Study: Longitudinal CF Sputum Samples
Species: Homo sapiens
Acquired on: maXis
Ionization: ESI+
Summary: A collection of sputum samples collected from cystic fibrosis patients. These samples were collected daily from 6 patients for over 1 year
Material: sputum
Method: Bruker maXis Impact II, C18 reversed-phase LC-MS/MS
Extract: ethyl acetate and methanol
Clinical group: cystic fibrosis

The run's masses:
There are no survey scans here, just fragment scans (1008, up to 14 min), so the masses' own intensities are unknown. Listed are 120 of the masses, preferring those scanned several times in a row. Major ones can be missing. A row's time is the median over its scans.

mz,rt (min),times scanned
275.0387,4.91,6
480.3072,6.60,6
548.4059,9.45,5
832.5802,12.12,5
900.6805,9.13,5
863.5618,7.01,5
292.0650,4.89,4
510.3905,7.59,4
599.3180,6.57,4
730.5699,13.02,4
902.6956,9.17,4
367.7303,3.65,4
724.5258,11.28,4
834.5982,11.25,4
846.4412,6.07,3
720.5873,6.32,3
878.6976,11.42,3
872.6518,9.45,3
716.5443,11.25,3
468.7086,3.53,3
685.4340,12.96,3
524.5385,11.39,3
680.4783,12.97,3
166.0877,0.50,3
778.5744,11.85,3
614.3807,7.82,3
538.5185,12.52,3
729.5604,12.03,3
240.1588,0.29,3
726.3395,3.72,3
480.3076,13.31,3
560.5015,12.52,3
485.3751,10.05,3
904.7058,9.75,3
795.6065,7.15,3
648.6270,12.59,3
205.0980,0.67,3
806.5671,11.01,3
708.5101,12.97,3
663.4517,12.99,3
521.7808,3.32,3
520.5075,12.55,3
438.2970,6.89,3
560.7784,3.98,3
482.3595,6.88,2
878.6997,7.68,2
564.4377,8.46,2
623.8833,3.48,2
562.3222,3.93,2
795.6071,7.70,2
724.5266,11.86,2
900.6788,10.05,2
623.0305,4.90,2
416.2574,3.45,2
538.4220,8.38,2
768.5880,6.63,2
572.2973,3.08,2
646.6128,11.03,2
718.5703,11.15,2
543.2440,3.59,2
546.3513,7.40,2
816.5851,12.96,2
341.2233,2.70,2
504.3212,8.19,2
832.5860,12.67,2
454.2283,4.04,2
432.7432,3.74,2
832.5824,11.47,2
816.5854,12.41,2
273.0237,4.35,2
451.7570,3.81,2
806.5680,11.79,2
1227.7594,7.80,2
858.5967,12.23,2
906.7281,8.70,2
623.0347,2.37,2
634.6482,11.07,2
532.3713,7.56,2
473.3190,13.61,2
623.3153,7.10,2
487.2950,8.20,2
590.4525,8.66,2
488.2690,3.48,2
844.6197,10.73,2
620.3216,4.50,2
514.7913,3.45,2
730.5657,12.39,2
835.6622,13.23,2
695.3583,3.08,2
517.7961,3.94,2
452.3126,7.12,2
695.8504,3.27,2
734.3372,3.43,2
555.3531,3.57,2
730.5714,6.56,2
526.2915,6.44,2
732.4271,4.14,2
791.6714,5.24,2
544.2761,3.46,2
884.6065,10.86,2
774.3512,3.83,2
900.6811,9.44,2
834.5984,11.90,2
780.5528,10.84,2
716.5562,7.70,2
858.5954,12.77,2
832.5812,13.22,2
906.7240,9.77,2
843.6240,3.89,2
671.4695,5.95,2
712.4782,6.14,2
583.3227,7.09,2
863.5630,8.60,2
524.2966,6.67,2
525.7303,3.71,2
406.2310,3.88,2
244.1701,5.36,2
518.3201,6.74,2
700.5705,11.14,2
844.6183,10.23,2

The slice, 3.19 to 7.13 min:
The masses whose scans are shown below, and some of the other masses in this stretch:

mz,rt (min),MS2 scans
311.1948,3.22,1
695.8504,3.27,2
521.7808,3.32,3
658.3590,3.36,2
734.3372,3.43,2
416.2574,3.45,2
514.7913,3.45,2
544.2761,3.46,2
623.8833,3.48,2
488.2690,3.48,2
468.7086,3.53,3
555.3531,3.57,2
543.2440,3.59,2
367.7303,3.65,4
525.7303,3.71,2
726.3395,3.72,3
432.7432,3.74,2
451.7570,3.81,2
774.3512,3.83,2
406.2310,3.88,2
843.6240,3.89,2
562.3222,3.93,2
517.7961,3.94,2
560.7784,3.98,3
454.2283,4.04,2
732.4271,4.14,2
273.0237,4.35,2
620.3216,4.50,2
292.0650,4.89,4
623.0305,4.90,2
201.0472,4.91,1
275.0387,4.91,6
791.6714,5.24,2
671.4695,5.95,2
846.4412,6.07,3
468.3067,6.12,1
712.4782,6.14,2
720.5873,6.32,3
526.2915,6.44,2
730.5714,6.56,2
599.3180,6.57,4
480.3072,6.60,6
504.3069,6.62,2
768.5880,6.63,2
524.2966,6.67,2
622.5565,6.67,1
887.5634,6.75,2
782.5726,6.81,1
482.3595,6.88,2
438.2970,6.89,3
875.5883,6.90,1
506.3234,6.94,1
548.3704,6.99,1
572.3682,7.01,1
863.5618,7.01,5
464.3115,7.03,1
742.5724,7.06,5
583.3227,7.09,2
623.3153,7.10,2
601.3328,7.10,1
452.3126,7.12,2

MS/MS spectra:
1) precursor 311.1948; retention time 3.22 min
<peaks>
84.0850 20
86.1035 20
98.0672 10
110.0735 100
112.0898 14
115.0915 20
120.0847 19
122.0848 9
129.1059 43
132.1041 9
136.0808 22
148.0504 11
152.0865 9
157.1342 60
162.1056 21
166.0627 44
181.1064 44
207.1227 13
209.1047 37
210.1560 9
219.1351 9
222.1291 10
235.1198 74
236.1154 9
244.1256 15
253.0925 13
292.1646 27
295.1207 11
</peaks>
Ion formula probably C16H27N2O4+. This scan alone may not settle the call.

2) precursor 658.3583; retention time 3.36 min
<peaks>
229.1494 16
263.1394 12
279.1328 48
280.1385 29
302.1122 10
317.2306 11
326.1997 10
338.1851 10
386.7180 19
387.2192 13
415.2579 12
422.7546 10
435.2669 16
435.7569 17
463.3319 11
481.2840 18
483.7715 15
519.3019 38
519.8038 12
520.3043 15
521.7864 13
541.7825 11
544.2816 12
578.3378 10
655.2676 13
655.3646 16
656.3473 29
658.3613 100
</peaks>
Ranked ion formulas (unconfirmed): C36H52NO10+, score 0.13.

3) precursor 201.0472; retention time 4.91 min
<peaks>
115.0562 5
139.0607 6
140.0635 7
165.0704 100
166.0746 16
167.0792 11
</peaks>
Assigned product ions: 165.0704 C13H9+, 115.0562 C9H7+. The ion is C13H10Cl+.
Chance of each structure for C13H11ClO [M+H-H2O]+: 0.41 4-Chlorobenzhydrol, OC(c1ccccc1)c1ccc(Cl)cc1 | 0.22 (2-chlorophenyl)(phenyl)methanol, OC(c1ccccc1)c1ccccc1Cl | 0.37 none of these

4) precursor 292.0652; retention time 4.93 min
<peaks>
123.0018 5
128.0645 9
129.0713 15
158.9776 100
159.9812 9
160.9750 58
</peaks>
The ion is C16H16Cl2N+. Likely class: Tetralins.

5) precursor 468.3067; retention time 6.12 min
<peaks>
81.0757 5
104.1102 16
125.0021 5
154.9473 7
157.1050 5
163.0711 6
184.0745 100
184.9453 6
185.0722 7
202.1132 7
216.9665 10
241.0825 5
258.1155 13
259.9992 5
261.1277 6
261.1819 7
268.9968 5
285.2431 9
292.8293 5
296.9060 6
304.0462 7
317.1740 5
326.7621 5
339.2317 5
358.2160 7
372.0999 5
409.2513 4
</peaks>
The ion is C22H47NO7P+. Likely class: Glycerophospholipids.

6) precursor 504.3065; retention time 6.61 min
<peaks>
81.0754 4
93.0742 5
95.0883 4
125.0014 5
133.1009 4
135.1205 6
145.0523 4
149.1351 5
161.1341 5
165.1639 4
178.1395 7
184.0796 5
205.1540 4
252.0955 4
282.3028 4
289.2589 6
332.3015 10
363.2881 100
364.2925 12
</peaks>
Peaks explained: 363.2881 C23H39O3+, 165.1639 C12H21+, 161.1341 C12H17+, 133.1009 C10H13+. LPE 20:3, C25H46NO7P, [M+H]+; lysophosphatidylethanolamine by its class-specific fragments.

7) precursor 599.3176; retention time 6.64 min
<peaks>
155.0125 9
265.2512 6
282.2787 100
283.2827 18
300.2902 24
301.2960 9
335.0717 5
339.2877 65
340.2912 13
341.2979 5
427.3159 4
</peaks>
The ion is C27H52O12P+. This scan alone may not settle the call. Much of the strong signal is not assigned to this ion.

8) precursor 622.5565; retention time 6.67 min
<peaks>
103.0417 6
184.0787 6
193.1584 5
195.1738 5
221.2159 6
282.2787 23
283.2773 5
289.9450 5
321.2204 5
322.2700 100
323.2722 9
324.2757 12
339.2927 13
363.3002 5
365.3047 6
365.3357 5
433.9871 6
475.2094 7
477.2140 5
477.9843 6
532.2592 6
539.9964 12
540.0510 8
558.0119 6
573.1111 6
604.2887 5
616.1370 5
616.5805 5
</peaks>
Ion formula probably C42H72NO2+. This scan alone may not settle the call.

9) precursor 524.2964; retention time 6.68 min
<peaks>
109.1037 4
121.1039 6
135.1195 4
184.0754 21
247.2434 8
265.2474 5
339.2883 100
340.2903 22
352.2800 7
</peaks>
A weak lead: LPS 18:1, C24H46NO9P, [M+H]+.

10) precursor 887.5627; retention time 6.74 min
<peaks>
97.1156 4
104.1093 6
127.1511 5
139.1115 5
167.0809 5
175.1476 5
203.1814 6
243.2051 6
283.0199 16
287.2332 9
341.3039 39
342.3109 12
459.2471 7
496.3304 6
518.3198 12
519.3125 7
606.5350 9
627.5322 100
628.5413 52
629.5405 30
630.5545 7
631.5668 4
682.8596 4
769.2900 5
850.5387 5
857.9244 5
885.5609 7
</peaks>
Assigned ions: 519.3125 C26H48O8P+, 341.3039 C21H41O3+, 203.1814 C15H23+, 175.1476 C13H19+, 139.1115 C9H15O+. Likely formula C47H83O13P ([M+H]+, ion C47H84O13P+). Likely class: Glycerophospholipids.

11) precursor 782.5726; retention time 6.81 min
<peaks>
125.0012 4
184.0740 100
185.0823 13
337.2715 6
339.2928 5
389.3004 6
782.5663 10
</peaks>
A weak lead: PC 36:4, C44H80NO8P, [M+H]+.

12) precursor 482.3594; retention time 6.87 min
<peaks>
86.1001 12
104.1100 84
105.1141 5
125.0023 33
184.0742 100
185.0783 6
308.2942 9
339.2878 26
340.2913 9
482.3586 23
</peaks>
Likely the lipid LPC O-16:0 (C24H52NO6P, [M+H]+).

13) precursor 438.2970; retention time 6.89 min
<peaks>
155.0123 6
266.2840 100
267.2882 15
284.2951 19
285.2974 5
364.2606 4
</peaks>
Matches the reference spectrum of LPE O-16:1: C21H44NO6P, ion [M+H]+. The chain is known only by its carbons and double bonds. Belongs to ether lysophosphatidylethanolamine.

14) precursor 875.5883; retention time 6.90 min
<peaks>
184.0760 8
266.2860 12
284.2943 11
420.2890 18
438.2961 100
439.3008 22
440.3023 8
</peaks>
Appears at about the same time as scan 13, and the two masses fit one molecule, C21H44NO6P, as [M+H]+ there and [2M+H]+ here. A weak lead: LPE O-16:1, C21H44NO6P, [2M+H]+. Another ion of the same compound would help confirm this.

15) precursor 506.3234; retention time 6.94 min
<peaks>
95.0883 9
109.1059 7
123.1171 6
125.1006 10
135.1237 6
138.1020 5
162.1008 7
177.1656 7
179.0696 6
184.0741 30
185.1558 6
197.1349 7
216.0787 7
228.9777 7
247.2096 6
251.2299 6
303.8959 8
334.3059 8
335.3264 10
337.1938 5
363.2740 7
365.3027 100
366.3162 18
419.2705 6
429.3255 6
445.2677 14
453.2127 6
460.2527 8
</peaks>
Fragments: 366.3162 C19H45NO3P+, 197.1349 C15H17+, 177.1656 C13H21+. Ion formula probably C25H49NO7P+.

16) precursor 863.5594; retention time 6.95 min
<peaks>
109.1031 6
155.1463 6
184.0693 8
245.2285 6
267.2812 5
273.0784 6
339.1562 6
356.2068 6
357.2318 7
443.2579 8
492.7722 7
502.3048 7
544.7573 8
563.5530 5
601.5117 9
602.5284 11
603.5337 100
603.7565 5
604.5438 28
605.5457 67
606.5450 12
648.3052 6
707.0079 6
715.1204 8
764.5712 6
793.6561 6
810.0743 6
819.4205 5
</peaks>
Fragments: 357.2318 C19H33O6+, 339.1562 C14H28O7P+. Likely formula C45H83O13P ([M+H]+, ion C45H84O13P+).

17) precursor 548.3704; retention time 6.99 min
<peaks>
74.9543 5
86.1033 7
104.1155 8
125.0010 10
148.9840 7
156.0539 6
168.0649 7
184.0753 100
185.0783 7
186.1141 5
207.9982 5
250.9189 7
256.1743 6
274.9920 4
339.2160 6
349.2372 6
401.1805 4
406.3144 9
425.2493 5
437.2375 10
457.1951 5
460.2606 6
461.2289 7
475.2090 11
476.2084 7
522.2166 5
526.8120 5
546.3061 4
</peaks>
A weak lead: LPC 20:2, C28H54NO7P, [M+H]+.

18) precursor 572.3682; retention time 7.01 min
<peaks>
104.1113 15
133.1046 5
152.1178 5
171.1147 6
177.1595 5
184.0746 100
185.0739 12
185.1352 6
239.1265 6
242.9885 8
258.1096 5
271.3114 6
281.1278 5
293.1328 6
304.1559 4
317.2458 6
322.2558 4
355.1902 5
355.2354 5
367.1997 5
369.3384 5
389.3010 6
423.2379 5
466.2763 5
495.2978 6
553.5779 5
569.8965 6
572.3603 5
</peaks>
Assigned product ions: 369.3384 C23H45O3+, 355.1902 C15H32O7P+, 258.1096 C8H21NO6P+, 185.1352 C14H17+. Likely formula C30H54NO7P ([M+H]+, ion C30H55NO7P+). Likely class: Glycerophospholipids.

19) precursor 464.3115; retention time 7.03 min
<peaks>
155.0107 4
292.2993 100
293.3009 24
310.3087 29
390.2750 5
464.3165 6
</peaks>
The ion is C23H47NO6P+. This scan alone may not settle the call.

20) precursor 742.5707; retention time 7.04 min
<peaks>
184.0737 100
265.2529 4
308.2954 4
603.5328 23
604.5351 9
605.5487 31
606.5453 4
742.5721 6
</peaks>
Assigned ions: 308.2954 C20H38NO+, 265.2529 C18H33O+. Likely formula C42H80NO7P ([M+H]+, ion C42H81NO7P+). Likely class: Glycerophospholipids.

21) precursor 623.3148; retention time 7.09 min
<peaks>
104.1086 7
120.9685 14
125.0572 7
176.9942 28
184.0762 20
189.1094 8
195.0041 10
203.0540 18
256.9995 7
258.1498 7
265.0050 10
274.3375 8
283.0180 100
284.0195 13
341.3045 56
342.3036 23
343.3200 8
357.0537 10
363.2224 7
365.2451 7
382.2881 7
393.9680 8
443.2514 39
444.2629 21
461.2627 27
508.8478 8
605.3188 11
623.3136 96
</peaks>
Mass differences fit C6H10O5 to 461.2627. Small ions: 104.1086 C5H14NO+.

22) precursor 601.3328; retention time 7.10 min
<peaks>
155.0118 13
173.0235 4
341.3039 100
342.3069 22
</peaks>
A weak lead: LPI 18:0, C27H53O12P, [M+H]+.

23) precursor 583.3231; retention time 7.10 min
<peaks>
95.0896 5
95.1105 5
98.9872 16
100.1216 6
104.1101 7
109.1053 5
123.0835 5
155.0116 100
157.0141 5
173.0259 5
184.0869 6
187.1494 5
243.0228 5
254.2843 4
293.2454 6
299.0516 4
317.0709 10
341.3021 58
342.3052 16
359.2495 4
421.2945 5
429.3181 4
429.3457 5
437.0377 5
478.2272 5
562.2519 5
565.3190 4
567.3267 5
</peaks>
Appears at about the same time as scan 22, and the two masses fit one molecule, C27H53O12P, as [M+H]+ there and [M+H-H2O]+ here. That would make the ion C27H52O11P+.

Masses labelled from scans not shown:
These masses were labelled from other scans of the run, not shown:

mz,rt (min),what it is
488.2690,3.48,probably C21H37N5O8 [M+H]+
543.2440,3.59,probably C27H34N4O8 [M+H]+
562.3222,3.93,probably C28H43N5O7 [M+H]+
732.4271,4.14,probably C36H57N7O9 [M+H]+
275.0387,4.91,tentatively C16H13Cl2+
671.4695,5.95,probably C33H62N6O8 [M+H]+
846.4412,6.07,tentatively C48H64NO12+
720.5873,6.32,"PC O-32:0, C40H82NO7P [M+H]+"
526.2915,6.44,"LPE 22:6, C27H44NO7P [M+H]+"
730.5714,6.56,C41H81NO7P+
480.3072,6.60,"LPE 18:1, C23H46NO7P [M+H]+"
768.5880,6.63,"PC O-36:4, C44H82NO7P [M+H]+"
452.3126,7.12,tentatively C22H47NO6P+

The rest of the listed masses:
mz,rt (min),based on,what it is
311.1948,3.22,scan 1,tentatively C16H27N2O4+
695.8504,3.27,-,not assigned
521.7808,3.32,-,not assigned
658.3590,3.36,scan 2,not assigned
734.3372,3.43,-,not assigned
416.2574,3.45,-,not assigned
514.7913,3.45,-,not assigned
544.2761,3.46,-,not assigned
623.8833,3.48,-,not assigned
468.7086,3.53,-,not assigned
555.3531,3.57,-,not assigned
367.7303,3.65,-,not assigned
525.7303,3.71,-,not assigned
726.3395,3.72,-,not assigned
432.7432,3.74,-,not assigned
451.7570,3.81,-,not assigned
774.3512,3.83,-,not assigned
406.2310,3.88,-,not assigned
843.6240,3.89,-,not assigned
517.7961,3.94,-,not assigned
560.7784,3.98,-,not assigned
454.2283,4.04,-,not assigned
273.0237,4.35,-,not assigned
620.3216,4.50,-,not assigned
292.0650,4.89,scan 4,C16H16Cl2N+
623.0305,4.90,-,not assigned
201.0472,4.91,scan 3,C13H10Cl+
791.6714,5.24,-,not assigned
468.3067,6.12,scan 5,C22H47NO7P+
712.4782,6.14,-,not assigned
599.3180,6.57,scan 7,probably C27H52O12P+ (the spectrum may be mixed)
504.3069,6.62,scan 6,"LPE 20:3, C25H46NO7P [M+H]+"
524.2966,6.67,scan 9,"tentatively LPS 18:1, C24H46NO9P [M+H]+"
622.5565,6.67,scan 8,tentatively C42H72NO2+
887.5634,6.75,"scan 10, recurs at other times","probably C47H83O13P [M+H]+ (perhaps background, or a peak's tail)"
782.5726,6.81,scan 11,"tentatively PC 36:4, C44H80NO8P [M+H]+"
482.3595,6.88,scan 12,"likely LPC O-16:0, C24H52NO6P [M+H]+"
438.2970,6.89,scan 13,"putatively LPE O-16:1, C21H44NO6P [M+H]+"
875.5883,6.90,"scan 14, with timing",probably [2M+H]+ of the molecule that gives 438.2970 (putatively LPE O-16:1)
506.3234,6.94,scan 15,tentatively C25H49NO7P+
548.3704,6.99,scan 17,"tentatively LPC 20:2, C28H54NO7P [M+H]+"
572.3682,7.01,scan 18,probably C30H54NO7P [M+H]+
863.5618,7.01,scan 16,probably C45H83O13P [M+H]+
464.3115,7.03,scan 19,probably C23H47NO6P+
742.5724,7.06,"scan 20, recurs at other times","probably C42H80NO7P [M+H]+ (perhaps background, or a peak's tail)"
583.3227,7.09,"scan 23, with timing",probably [M+H-H2O]+ of the molecule that gives 601.3328 (tentatively LPI 18:0)
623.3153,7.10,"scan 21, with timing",probably [M+Na]+ of the molecule that gives 601.3328 (tentatively LPI 18:0)
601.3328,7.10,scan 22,"tentatively LPI 18:0, C27H53O12P [M+H]+"

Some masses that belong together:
- At 6.89 min, 2 masses probably come from one molecule, putatively LPE O-16:1 (C21H44NO6P): 438.2970 [M+H]+ and 875.5883 [2M+H]+.
- At 7.10 min, 3 masses probably come from one molecule, tentatively LPI 18:0 (C27H53O12P): 601.3328 [M+H]+, 623.3153 [M+Na]+ and 583.3227 [M+H-H2O]+.